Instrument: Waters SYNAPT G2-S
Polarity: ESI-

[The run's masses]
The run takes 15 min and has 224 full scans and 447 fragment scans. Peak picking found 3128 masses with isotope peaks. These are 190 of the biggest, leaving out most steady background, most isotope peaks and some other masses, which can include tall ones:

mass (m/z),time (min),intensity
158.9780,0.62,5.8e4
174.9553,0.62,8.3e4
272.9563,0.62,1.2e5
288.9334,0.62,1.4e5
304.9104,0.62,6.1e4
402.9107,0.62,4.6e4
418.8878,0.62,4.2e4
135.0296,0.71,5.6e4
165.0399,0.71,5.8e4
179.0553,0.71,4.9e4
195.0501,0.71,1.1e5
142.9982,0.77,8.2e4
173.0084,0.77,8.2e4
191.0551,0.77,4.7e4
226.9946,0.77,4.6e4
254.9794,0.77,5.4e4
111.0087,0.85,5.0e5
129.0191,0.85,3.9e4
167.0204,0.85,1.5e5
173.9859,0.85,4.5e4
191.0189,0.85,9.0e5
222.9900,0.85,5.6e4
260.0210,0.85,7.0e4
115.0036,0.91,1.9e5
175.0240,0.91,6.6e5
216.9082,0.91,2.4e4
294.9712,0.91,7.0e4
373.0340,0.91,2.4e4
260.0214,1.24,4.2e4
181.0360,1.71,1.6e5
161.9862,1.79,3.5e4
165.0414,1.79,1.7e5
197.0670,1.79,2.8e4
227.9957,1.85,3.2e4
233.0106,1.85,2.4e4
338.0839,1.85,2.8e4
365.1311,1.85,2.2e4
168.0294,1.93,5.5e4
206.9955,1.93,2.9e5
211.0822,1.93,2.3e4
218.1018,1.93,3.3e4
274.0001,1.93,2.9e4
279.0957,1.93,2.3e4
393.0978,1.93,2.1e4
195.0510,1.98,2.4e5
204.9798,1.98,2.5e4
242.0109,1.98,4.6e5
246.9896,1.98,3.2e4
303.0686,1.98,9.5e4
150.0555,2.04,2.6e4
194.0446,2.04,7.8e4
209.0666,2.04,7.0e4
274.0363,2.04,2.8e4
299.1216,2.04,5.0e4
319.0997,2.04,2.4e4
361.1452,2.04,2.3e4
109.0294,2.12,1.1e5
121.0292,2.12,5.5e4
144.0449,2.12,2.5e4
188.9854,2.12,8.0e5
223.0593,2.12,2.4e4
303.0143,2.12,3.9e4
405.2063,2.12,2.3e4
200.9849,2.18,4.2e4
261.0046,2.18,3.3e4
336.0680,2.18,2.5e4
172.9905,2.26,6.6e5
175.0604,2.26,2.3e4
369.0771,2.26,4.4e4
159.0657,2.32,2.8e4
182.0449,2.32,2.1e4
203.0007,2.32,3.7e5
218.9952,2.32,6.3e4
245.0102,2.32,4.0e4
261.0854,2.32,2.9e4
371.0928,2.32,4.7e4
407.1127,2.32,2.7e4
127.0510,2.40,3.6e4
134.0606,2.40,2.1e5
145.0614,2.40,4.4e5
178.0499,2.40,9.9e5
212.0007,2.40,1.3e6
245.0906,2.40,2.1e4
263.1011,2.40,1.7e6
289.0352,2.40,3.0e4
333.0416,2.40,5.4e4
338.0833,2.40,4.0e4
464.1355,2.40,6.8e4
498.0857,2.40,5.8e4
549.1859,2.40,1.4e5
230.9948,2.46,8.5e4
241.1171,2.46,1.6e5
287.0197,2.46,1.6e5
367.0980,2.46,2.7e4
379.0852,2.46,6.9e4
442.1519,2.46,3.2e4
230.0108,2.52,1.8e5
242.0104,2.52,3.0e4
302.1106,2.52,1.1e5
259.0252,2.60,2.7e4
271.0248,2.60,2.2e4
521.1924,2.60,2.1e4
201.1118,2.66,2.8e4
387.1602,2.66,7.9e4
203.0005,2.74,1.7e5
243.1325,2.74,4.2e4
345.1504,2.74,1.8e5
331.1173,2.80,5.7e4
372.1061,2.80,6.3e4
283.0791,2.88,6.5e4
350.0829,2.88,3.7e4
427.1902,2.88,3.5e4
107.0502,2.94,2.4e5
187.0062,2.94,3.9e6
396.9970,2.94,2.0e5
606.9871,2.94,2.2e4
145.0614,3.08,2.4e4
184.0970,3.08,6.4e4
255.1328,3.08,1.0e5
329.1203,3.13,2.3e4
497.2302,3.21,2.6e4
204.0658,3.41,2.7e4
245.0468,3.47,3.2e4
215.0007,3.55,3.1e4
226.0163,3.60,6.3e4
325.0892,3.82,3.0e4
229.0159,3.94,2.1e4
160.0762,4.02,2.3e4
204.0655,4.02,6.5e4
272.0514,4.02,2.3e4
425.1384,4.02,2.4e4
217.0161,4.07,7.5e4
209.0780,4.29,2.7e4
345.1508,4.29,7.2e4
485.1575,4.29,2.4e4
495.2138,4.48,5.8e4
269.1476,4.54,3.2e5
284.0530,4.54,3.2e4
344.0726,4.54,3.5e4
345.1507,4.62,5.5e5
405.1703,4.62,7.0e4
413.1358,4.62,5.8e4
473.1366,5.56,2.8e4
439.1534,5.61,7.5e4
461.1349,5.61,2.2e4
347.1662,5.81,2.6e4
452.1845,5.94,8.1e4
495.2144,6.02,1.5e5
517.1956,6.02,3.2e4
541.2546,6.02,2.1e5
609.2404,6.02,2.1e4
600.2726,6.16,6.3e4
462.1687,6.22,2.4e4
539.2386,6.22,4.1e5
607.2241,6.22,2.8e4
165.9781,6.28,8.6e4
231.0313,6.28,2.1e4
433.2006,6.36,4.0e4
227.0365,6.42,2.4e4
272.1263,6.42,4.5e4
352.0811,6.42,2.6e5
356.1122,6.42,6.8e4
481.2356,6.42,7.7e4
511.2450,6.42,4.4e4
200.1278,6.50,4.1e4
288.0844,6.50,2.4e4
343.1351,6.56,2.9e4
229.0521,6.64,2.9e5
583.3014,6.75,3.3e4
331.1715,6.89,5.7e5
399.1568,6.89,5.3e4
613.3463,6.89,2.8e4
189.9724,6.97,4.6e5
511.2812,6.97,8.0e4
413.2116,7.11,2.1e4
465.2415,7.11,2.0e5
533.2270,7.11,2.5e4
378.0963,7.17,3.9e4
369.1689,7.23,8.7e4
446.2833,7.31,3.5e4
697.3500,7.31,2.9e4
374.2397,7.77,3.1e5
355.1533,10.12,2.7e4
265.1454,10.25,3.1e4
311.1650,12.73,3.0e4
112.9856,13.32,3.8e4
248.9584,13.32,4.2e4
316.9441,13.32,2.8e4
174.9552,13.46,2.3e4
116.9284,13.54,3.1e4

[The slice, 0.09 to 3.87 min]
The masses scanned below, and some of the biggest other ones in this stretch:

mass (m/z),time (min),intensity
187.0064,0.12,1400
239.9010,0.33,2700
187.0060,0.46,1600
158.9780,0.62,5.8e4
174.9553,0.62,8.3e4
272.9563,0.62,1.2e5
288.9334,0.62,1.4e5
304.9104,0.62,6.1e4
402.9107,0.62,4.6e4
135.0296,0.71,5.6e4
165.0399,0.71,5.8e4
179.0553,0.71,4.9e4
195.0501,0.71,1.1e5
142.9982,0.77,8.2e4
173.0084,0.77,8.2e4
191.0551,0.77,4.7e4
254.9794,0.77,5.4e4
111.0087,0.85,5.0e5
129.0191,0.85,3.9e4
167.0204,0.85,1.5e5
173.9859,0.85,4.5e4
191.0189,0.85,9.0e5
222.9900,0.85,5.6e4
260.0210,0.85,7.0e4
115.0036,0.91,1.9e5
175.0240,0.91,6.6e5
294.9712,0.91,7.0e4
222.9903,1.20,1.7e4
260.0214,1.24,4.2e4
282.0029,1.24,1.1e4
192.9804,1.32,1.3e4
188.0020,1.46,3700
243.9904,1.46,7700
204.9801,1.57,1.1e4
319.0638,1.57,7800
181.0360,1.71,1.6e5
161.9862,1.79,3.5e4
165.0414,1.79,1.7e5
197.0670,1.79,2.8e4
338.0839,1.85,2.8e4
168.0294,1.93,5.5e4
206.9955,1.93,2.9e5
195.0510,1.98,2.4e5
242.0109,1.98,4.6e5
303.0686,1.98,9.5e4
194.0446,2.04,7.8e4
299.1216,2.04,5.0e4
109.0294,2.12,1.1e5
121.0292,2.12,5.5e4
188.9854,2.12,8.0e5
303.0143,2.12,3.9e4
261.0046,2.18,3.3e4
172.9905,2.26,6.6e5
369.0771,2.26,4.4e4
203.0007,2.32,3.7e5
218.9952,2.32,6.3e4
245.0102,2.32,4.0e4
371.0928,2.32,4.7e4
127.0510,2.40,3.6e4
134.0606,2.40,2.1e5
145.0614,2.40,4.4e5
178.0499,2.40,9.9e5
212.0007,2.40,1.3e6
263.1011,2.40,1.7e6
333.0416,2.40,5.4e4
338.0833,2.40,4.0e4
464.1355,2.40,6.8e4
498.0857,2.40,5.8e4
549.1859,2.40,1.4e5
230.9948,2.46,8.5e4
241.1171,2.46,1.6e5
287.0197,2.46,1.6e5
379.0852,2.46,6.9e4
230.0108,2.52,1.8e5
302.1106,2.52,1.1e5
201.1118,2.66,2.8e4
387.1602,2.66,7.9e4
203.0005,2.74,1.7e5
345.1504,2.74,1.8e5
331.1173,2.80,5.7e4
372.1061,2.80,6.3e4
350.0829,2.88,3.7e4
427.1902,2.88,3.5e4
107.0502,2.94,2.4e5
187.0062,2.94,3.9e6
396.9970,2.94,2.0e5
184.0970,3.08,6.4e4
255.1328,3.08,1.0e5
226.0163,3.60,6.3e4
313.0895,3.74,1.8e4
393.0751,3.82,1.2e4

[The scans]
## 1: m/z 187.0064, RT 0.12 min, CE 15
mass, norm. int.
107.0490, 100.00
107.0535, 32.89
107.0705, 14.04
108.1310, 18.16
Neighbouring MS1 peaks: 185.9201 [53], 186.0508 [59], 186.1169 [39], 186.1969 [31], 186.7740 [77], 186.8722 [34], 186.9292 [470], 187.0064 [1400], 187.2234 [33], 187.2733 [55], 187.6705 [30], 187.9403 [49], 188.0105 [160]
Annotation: Best ion formula, uncertain: C7H7O4S-. Confidence 0.54.
Fragment ions:
- 107.0490: C7H7O- (SO3 lost)
Possible structures for C7H8O4S [M-H]- (probability):
- p-Cresol sulfate, Cc1ccc(OS(=O)(=O)O)cc1, p=0.36
- none of these, p=0.64

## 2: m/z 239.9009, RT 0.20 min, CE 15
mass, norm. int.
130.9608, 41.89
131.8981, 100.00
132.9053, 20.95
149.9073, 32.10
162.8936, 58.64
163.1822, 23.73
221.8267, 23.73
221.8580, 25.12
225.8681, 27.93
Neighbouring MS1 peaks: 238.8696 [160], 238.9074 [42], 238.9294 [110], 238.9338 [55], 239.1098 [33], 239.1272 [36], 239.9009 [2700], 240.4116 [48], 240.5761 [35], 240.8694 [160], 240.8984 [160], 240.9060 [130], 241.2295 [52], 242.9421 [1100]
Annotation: Likely inorganic or metal-containing ion. A better scan would help confirm this. Confidence 0.78.

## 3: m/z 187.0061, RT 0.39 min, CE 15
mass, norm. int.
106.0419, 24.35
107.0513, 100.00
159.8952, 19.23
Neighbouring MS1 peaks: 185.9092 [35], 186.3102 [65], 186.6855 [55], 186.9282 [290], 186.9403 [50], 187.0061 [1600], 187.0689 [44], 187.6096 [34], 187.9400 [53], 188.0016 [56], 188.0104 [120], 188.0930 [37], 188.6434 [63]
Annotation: C7H7O4S-; most likely C7H8O4S as [M-H]-. No structure assigned. Confidence 0.76.
Fragment ions:
- 107.0513: C7H7O- (SO3 lost)
Possible structures for C7H8O4S [M-H]- (probability):
- p-Cresol sulfate, Cc1ccc(OS(=O)(=O)O)cc1, p=0.36
- o-cresol sulfate, Cc1ccccc1OS(=O)(=O)O, p=0.04
- none of these, p=0.60

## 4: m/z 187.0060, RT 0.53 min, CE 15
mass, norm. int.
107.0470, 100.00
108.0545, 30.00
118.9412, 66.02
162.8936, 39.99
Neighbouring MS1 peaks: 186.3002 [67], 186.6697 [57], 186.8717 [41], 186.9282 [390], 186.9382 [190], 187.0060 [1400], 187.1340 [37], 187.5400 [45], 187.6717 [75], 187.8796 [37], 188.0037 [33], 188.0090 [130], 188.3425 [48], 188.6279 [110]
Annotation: Composition C7H7O4S-; not identified further. A better scan would help confirm this. Some main peaks are unassigned, so the spectrum may be mixed.

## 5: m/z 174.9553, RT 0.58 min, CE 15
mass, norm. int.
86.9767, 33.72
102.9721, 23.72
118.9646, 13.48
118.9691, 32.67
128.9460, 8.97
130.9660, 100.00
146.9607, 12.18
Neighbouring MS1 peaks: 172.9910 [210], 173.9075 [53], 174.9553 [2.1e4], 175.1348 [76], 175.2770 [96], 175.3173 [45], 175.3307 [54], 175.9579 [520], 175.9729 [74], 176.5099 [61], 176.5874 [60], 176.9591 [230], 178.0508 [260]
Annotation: Likely inorganic or metal-containing ion. Confidence 0.80.

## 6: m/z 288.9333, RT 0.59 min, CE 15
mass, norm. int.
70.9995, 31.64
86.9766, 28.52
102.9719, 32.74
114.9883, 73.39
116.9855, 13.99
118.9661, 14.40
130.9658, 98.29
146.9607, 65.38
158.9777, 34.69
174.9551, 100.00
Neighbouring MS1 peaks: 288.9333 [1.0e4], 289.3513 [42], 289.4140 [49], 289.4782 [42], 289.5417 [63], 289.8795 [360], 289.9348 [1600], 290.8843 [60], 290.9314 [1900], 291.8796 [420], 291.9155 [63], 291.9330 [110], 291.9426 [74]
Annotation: Likely inorganic or metal-containing ion. Confidence 0.80.

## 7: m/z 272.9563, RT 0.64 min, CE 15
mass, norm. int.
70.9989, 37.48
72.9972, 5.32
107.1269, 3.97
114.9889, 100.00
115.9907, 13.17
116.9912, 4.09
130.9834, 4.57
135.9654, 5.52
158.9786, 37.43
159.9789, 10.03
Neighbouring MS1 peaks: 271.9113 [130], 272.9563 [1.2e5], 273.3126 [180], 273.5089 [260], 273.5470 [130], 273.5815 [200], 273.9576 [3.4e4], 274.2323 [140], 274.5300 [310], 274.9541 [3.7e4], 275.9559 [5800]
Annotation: Likely inorganic or metal-containing ion. A better scan would help confirm this. Confidence 0.78.

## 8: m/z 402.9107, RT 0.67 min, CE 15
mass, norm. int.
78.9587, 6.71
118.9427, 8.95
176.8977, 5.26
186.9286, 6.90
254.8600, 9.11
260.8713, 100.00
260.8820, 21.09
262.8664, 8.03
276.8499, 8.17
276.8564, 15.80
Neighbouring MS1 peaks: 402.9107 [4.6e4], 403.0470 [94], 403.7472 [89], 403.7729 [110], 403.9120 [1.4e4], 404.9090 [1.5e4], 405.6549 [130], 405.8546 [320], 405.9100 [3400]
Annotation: Likely inorganic or metal-containing ion. Confidence 0.80.

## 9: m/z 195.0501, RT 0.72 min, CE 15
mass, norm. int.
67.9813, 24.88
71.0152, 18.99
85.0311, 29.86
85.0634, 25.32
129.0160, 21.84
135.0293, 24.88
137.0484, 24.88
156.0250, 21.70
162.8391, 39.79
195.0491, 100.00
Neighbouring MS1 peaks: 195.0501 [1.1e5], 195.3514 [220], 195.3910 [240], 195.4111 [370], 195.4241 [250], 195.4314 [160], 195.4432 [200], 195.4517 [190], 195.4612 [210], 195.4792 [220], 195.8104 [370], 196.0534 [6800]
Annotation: Mass differences fit C2H4O2 to 135.0293. No formula scored well. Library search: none.

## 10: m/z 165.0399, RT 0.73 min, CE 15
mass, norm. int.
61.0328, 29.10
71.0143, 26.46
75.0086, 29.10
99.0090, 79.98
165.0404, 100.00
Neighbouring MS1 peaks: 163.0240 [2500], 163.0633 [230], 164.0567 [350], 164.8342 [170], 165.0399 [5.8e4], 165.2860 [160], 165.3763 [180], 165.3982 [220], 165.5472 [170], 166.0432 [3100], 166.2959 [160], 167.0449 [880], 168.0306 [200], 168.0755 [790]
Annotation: C5H9O6-; most likely C5H10O6 as [M-H]-. No structure assigned. Confidence 0.84.
Fragment ions:
- 165.0404: C5H9O6- (precursor)
- 99.0090: C4H3O3-
- 75.0086: C2H3O3- (C3H6O3 lost)
- 71.0143: C3H3O2- (C2H6O4 lost)
Possible structures for C5H10O6 [M-H]- (probability):
- Xylonic acid, O=C(O)C(O)C(O)C(O)CO, p=0.37
- Apionic acid, O=C(O)C(O)C(O)(CO)CO, p=0.08
- 5-(hydroxymethyl)oxolane-2,3,3,4-tetrol, OCC1OC(O)C(O)(O)C1O, p=0.08
- none of these, p=0.47

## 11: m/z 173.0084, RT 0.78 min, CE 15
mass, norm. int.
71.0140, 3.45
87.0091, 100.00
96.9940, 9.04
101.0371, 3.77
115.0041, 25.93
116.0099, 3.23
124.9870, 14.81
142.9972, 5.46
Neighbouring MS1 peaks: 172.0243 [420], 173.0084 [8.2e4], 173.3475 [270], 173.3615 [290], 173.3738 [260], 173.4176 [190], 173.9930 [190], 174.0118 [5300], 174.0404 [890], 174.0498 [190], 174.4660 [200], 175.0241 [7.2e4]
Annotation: C6H5O6-; most likely C6H6O6 as [M-H]-. No structure assigned. Confidence 0.96.
Fragment ions:
- 115.0041: C4H3O4- (C2H2O2 lost)
- 96.9940: C4HO3- (C2H4O3 lost)
- 87.0091: C3H3O3- (C3H2O3 lost)
Possible structures for C6H6O6 [M-H]- (probability):
- Dehydroascorbic acid, O=C1OC(C(O)CO)C(=O)C1=O, p=0.26
- O=C(O)C1=CC(O)C(=O)C(O)O1 (in silico), p=0.03
- none of these, p=0.71

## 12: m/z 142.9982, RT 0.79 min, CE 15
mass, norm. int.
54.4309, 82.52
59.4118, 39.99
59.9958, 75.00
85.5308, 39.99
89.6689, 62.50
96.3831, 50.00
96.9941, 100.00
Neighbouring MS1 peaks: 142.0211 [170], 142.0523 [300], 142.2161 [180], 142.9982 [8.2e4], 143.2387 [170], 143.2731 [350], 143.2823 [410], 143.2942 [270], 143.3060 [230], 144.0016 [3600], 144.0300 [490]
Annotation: Best ion formula, uncertain: C5H3O5-. Another ion of the same compound would help confirm this. Some main peaks are unassigned, so the spectrum may be mixed.

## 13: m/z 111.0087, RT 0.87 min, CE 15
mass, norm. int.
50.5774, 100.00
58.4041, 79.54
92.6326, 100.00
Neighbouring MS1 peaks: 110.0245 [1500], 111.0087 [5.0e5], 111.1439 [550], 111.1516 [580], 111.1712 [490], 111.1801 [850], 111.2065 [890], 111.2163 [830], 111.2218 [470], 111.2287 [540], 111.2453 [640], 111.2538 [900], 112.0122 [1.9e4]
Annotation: Best ion formula, uncertain: C5H3O3-. May be an in-source fragment. Some main peaks are unassigned, so the spectrum may be mixed.

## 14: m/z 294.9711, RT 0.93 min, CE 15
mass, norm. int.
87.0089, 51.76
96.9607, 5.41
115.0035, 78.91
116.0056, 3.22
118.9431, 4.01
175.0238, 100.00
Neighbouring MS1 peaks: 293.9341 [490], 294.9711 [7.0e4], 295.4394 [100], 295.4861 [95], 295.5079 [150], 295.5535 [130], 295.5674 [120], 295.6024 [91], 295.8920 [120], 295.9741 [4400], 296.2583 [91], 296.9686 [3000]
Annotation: No formula scored well. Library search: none.

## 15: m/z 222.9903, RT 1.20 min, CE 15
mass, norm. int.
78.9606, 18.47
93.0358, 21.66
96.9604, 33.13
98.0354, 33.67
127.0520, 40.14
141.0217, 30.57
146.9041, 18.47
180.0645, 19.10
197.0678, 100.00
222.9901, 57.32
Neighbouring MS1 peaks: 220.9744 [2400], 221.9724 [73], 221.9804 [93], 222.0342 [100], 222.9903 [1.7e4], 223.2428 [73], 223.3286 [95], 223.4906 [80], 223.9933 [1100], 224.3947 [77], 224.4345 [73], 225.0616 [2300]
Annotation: Best ion formula, uncertain: C6H7O7S-. A better scan would help confirm this. Some main peaks are unassigned, so the spectrum may be mixed.

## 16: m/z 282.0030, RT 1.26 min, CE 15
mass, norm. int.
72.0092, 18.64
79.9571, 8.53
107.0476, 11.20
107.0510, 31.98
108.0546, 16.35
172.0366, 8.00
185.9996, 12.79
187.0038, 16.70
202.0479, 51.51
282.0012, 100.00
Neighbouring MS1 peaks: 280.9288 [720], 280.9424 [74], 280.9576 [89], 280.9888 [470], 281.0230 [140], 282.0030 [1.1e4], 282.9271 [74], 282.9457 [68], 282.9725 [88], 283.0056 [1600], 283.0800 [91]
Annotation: Mass differences fit SO3 to 202.0479. No formula scored well. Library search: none.

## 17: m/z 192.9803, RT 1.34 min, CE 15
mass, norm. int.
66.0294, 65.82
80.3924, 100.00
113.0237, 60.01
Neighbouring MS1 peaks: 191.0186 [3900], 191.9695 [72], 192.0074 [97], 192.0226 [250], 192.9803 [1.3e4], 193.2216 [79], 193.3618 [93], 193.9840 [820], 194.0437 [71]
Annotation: Composition C5H5O6S-; not identified further. A better scan would help confirm this. Some main peaks are unassigned, so the spectrum may be mixed.

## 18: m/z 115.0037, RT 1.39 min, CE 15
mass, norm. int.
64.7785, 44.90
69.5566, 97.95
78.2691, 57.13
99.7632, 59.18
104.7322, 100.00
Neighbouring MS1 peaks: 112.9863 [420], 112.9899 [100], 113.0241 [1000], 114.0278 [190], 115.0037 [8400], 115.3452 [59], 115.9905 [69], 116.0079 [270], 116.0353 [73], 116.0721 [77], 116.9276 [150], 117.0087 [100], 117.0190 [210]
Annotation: Composition C4H3O4-; not identified further. Another ion of the same compound would help confirm this. Some main peaks are unassigned, so the spectrum may be mixed.

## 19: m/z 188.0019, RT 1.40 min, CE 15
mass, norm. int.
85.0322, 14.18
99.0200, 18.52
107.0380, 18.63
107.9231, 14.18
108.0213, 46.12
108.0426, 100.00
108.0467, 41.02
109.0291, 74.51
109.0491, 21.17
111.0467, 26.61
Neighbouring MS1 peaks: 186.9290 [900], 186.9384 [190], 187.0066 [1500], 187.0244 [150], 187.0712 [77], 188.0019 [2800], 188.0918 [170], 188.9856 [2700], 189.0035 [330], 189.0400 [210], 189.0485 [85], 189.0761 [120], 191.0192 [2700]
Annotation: Composition C6H6NO4S-; not identified further. A better scan would help confirm this. Some main peaks are unassigned, so the spectrum may be mixed.

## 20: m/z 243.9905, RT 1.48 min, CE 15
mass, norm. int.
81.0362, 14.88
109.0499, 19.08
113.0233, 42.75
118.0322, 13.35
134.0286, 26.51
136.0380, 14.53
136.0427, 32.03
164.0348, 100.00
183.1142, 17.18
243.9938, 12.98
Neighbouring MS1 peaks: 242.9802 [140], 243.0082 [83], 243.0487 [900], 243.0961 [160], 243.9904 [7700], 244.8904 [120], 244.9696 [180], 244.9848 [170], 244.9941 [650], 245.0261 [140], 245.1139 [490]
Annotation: Best ion formula, uncertain: C8H6NO6S-. A better scan would help confirm this. Some main peaks are unassigned, so the spectrum may be mixed.

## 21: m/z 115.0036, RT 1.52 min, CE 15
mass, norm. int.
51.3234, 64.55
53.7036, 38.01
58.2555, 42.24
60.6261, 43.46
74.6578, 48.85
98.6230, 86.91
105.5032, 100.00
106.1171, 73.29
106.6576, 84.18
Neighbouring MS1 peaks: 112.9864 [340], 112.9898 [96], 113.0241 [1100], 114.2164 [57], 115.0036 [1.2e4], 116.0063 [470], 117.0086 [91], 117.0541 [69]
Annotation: Composition C4H3O4-; not identified further. Another ion of the same compound would help confirm this. Some main peaks are unassigned, so the spectrum may be mixed.

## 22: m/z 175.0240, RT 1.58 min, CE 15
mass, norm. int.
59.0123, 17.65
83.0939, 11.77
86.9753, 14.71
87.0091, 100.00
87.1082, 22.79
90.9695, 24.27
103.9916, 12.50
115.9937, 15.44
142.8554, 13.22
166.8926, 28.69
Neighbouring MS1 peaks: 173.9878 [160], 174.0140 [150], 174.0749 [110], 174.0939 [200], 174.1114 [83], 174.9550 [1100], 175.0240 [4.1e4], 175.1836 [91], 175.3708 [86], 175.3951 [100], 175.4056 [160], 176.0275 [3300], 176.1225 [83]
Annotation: Composition C6H7O6-; not identified further. A better scan would help confirm this. Some main peaks are unassigned, so the spectrum may be mixed.

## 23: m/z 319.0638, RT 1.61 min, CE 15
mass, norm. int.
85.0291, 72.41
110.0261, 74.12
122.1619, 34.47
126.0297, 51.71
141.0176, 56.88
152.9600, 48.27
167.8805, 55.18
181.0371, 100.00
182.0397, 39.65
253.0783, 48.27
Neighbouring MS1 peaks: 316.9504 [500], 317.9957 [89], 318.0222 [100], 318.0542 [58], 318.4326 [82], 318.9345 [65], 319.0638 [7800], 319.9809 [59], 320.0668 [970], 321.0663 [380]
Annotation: Best ion formula, uncertain: C12H15O10-. A better scan would help confirm this. Some main peaks are unassigned, so the spectrum may be mixed.

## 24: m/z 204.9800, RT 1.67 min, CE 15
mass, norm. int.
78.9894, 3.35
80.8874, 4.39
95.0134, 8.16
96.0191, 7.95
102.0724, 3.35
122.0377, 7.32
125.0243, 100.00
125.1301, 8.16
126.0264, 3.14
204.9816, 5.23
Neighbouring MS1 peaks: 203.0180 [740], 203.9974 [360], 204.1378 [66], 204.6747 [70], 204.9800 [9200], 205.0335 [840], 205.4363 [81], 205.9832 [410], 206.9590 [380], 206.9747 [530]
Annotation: Tentatively 3-Hydroxy-2-methyl-4-pyrone sulfate, Cc1occc(=O)c1OS(=O)(=O)O or a related isomer (C6H6O6S, [M-H]-). Confidence 0.57.
Fragment ions:
- 204.9816: C6H5O6S- (precursor)
- 125.0243: C6H5O3- (SO3 lost)
- 95.0134: C5H3O2- (CH2O4S lost)
Possible structures for C6H6O6S [M-H]- (probability):
- 3-Hydroxy-2-methyl-4-pyrone sulfate, Cc1occc(=O)c1OS(=O)(=O)O, p=0.21
- none of these, p=0.79

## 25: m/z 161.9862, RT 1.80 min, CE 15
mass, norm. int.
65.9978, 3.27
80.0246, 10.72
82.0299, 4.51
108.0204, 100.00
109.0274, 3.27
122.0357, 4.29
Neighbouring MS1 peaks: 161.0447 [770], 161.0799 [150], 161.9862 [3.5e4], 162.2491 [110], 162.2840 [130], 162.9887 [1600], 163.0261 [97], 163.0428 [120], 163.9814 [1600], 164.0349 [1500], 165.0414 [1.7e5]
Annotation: Best ion formula, uncertain: C4H4NO4S-. A better scan would help confirm this. Some main peaks are unassigned, so the spectrum may be mixed.

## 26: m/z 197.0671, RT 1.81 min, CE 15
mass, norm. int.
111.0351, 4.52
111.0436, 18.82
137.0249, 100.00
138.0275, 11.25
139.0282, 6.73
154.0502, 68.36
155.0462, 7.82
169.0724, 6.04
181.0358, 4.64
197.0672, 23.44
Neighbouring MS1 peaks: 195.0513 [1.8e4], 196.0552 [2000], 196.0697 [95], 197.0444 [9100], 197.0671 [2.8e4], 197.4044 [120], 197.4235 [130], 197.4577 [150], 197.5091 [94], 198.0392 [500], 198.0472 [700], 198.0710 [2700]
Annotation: C7H9N4O3-; most likely C7H10N4O3 as [M-H]-. No structure assigned.

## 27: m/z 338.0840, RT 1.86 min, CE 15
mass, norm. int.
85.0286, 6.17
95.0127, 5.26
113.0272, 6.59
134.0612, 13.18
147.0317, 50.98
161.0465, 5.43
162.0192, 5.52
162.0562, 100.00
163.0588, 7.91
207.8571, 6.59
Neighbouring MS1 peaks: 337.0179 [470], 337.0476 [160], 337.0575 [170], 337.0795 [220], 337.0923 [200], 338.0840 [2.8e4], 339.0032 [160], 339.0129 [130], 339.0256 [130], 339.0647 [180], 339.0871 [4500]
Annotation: C15H16NO8-; most likely C15H17NO8 as [M-H]-. No structure assigned. Confidence 0.75.
Fragment ions:
- 162.0562: C9H8NO2- (C6H8O6 lost)
- 161.0465: C6H9O5- (C9H7NO3 lost)
- 134.0612: C8H8NO-
- 95.0127: C5H3O2-
- 85.0286: C4H5O2-
Possible structures for C15H17NO8 [M-H]- (probability):
- CC1C(=O)Nc2ccc(OC3OC(C(=O)O)C(O)C(O)C3O)cc21 (in silico), p=0.14
- none of these, p=0.86

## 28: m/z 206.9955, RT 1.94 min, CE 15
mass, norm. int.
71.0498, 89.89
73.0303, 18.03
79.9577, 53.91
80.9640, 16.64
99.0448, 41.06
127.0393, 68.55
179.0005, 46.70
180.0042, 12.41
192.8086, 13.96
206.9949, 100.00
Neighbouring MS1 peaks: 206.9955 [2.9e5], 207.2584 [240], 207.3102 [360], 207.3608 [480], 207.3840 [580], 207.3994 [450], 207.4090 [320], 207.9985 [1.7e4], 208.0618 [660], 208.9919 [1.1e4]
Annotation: Mass differences fit CO to 179.0005, SO3 to 127.0393. Tentative formulas, best first: C6H7O6S-, score 0.80. Top candidate: [M-H]- of C6H8O6S. Assuming C6H7O6S-: peaks explained: 127.0393 C6H7O3-, 99.0448 C5H7O2-, 73.0303 C3H5O2-, 71.0498 C4H7O-. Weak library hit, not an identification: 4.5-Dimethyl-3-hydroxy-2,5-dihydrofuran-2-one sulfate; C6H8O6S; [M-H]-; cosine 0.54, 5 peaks.

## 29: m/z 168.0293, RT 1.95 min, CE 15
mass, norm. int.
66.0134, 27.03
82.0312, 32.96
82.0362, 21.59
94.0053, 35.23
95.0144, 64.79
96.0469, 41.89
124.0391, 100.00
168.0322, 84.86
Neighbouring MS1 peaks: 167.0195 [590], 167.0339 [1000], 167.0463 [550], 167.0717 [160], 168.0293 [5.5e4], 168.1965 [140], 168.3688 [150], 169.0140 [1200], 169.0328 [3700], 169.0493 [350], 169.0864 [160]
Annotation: Tentatively N-(2-furoyl)glycine, O=C(O)CNC(=O)c1ccco1 (C7H7NO4, [M-H]-). Confidence 0.52.
Fragment ions:
- 168.0322: C7H6NO4- (precursor)
- 124.0391: C6H6NO2- (CO2 lost)
- 96.0469: C5H6NO- (C2O3 lost)
- 95.0144: C5H3O2- (C2H3NO2 lost)
- 82.0312: C4H4NO- (C3H2O3 lost)
Possible structures for C7H7NO4 [M-H]- (probability):
- N-(2-furoyl)glycine, O=C(O)CNC(=O)c1ccco1, p=0.52
- none of these, p=0.48

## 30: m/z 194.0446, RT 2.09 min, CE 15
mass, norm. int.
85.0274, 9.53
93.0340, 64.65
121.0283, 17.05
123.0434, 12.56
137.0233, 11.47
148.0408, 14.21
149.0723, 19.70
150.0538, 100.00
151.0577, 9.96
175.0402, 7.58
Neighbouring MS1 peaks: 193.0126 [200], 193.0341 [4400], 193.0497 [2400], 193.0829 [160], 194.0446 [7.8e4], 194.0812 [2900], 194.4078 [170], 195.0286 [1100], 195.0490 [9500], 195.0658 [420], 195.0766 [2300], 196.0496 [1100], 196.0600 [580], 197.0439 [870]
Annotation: Composition C9H8NO4-; not identified further. A better scan would help confirm this.

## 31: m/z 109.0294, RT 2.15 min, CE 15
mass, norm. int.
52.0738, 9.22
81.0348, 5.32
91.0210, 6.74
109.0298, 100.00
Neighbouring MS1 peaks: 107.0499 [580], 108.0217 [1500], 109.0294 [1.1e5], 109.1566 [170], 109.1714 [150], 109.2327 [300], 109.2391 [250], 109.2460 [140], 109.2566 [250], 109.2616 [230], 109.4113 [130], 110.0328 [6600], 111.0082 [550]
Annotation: Composition C6H5O2-; not identified further. May be an in-source fragment.

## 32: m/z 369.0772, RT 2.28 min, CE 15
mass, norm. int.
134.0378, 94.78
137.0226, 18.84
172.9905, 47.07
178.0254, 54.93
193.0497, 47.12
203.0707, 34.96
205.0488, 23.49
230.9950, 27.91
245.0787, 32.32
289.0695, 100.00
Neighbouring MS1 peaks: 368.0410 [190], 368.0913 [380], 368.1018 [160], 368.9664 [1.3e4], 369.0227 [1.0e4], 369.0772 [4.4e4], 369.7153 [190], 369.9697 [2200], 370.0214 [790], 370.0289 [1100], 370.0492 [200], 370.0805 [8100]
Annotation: No formula scored well. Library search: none.

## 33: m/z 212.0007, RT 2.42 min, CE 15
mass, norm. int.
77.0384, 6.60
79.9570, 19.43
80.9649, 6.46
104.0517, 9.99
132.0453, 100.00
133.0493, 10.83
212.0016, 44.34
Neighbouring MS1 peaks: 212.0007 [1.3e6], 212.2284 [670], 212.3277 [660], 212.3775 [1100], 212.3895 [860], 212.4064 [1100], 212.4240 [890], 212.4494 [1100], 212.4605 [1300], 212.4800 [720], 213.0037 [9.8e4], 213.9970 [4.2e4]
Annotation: Tentatively Indoxyl sulfate, O=S(=O)(O)Oc1c[nH]c2ccccc12 (C8H7NO4S, [M-H]-). Confidence 0.55.
Fragment ions:
- 212.0016: C8H6NO4S- (precursor)
- 132.0453: C8H6NO- (SO3 lost)
- 104.0517: C7H6N- (CO4S lost)
- 80.9649: HO3S- (C8H5NO lost)
- 77.0384: C6H5- (C2HNO4S lost)
Possible structures for C8H7NO4S [M-H]- (probability):
- Indoxyl sulfate, O=S(=O)(O)Oc1c[nH]c2ccccc12, p=0.55
- none of these, p=0.45

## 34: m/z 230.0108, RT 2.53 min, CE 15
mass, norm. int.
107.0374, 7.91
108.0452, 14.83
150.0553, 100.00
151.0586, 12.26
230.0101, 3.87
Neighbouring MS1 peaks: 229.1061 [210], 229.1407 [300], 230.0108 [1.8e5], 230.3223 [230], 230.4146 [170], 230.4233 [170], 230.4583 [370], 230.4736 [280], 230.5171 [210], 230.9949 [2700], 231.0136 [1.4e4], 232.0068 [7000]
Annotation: C8H8NO5S-; most likely C8H9NO5S as [M-H]-. No structure assigned. A better scan would help confirm this. Confidence 0.92.
Fragment ions:
- 150.0553: C8H8NO2- (SO3 lost)
- 108.0452: C6H6NO- (C2H2O4S lost)
Possible structures for C8H9NO5S [M-H]- (probability):
- Paracetamol sulfate, CC(=O)Nc1ccc(OS(=O)(=O)O)cc1, p=0.29
- 2-Hydroxyacetanilide sulfate, CC(=O)Nc1ccccc1OS(=O)(=O)O, p=0.03
- none of these, p=0.68

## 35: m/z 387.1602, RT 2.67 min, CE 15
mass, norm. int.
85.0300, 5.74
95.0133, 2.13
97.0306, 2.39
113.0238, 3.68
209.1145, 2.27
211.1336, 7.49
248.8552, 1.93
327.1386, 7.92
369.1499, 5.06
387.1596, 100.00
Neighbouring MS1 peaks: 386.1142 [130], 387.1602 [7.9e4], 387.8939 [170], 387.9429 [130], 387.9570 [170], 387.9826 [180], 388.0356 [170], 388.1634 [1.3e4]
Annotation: Mass differences fit H2O to 369.1499, C2H4O2 to 327.1386. Tentative formulas, best first: C13H27N2O11-, score 0.33; C17H27N2O6S-, score 0.23. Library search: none.

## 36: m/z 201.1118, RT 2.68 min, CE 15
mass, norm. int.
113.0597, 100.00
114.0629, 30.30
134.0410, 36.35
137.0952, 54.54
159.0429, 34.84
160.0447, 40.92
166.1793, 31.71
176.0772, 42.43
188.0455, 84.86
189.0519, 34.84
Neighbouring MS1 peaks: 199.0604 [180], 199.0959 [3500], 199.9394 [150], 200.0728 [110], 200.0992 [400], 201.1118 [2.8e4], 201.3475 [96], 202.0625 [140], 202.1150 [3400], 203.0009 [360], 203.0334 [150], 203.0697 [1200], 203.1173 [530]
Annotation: Composition C10H17O4-; not identified further. A better scan would help confirm this. Some main peaks are unassigned, so the spectrum may be mixed.

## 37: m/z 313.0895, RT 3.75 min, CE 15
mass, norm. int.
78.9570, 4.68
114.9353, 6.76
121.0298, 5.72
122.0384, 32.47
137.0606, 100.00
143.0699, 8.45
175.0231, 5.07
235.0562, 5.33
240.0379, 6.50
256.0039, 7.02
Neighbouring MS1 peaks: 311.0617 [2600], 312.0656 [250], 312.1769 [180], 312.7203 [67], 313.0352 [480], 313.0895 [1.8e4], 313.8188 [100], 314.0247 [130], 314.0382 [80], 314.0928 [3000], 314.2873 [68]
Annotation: No formula scored well. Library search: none.

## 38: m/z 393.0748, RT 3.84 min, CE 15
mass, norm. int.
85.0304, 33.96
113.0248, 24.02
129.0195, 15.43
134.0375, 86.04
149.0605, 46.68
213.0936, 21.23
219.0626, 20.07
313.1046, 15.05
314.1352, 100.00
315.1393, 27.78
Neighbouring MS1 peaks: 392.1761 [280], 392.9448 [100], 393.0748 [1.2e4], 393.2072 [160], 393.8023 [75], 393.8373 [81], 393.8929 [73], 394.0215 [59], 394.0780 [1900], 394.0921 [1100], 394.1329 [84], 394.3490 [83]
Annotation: No formula scored well. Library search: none.

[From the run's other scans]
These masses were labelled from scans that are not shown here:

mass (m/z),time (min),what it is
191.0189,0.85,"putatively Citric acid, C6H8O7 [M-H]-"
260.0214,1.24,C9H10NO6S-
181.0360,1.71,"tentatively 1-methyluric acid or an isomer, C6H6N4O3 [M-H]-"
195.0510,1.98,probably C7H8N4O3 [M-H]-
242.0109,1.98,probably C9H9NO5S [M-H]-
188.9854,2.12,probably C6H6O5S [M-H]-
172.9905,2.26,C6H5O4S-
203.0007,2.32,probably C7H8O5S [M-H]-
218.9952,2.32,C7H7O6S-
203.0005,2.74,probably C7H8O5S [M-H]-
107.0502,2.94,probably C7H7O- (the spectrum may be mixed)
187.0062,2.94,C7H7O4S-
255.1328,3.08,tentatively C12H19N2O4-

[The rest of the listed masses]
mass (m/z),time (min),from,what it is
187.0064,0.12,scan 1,tentatively C7H7O4S-
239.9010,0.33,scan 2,probably an inorganic or metal-containing ion
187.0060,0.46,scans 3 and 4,probably C7H8O4S [M-H]-
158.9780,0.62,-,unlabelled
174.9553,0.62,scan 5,probably an inorganic or metal-containing ion
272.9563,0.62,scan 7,probably an inorganic or metal-containing ion
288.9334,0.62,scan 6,probably an inorganic or metal-containing ion
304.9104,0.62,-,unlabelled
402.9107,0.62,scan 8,probably an inorganic or metal-containing ion
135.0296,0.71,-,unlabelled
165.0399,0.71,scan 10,probably C5H10O6 [M-H]-
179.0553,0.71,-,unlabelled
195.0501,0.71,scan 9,unlabelled
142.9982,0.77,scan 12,tentatively C5H3O5- (the spectrum may be mixed)
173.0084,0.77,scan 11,probably C6H6O6 [M-H]-
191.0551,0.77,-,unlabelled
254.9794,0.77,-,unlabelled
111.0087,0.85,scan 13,tentatively C5H3O3- (the spectrum may be mixed)
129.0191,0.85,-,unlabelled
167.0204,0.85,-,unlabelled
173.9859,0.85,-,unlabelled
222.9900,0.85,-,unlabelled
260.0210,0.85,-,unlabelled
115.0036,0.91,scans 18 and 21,probably C4H3O4- (the spectrum may be mixed)
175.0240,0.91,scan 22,probably C6H7O6- (the spectrum may be mixed)
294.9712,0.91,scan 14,unlabelled
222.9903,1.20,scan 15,tentatively C6H7O7S- (the spectrum may be mixed)
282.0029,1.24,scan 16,unlabelled
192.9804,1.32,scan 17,probably C5H5O6S- (the spectrum may be mixed)
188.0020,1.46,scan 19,probably C6H6NO4S- (the spectrum may be mixed)
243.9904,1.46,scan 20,tentatively C8H6NO6S- (the spectrum may be mixed)
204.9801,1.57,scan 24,"tentatively 3-Hydroxy-2-methyl-4-pyrone sulfate or an isomer, C6H6O6S [M-H]-"
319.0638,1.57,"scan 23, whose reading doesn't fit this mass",unlabelled
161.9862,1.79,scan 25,tentatively C4H4NO4S- (the spectrum may be mixed)
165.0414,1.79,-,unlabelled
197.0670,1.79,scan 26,probably C7H10N4O3 [M-H]-
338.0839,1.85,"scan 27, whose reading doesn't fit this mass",unlabelled
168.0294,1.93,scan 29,"tentatively N-(2-furoyl)glycine, C7H7NO4 [M-H]-"
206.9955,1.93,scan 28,unlabelled
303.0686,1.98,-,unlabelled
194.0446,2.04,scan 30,probably C9H8NO4-
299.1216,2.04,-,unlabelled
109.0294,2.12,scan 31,probably C6H5O2-
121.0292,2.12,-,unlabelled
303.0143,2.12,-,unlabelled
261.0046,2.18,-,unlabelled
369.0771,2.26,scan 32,unlabelled
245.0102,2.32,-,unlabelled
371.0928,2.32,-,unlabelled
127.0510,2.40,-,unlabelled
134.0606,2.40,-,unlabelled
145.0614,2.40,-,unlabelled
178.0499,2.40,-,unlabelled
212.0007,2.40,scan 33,"tentatively Indoxyl sulfate, C8H7NO4S [M-H]-"
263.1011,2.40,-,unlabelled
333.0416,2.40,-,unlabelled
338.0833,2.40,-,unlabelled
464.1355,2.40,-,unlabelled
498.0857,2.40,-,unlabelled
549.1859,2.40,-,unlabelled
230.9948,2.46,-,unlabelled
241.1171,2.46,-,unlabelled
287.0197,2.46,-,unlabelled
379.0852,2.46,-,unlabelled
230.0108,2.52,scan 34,probably C8H9NO5S [M-H]-
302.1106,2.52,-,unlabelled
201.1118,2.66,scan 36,probably C10H17O4- (the spectrum may be mixed)
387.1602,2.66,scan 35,unlabelled
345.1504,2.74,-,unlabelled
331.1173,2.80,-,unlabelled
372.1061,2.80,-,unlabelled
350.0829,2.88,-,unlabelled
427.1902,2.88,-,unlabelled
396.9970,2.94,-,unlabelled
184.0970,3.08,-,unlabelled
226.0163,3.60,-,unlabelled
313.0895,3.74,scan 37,unlabelled
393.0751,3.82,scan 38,unlabelled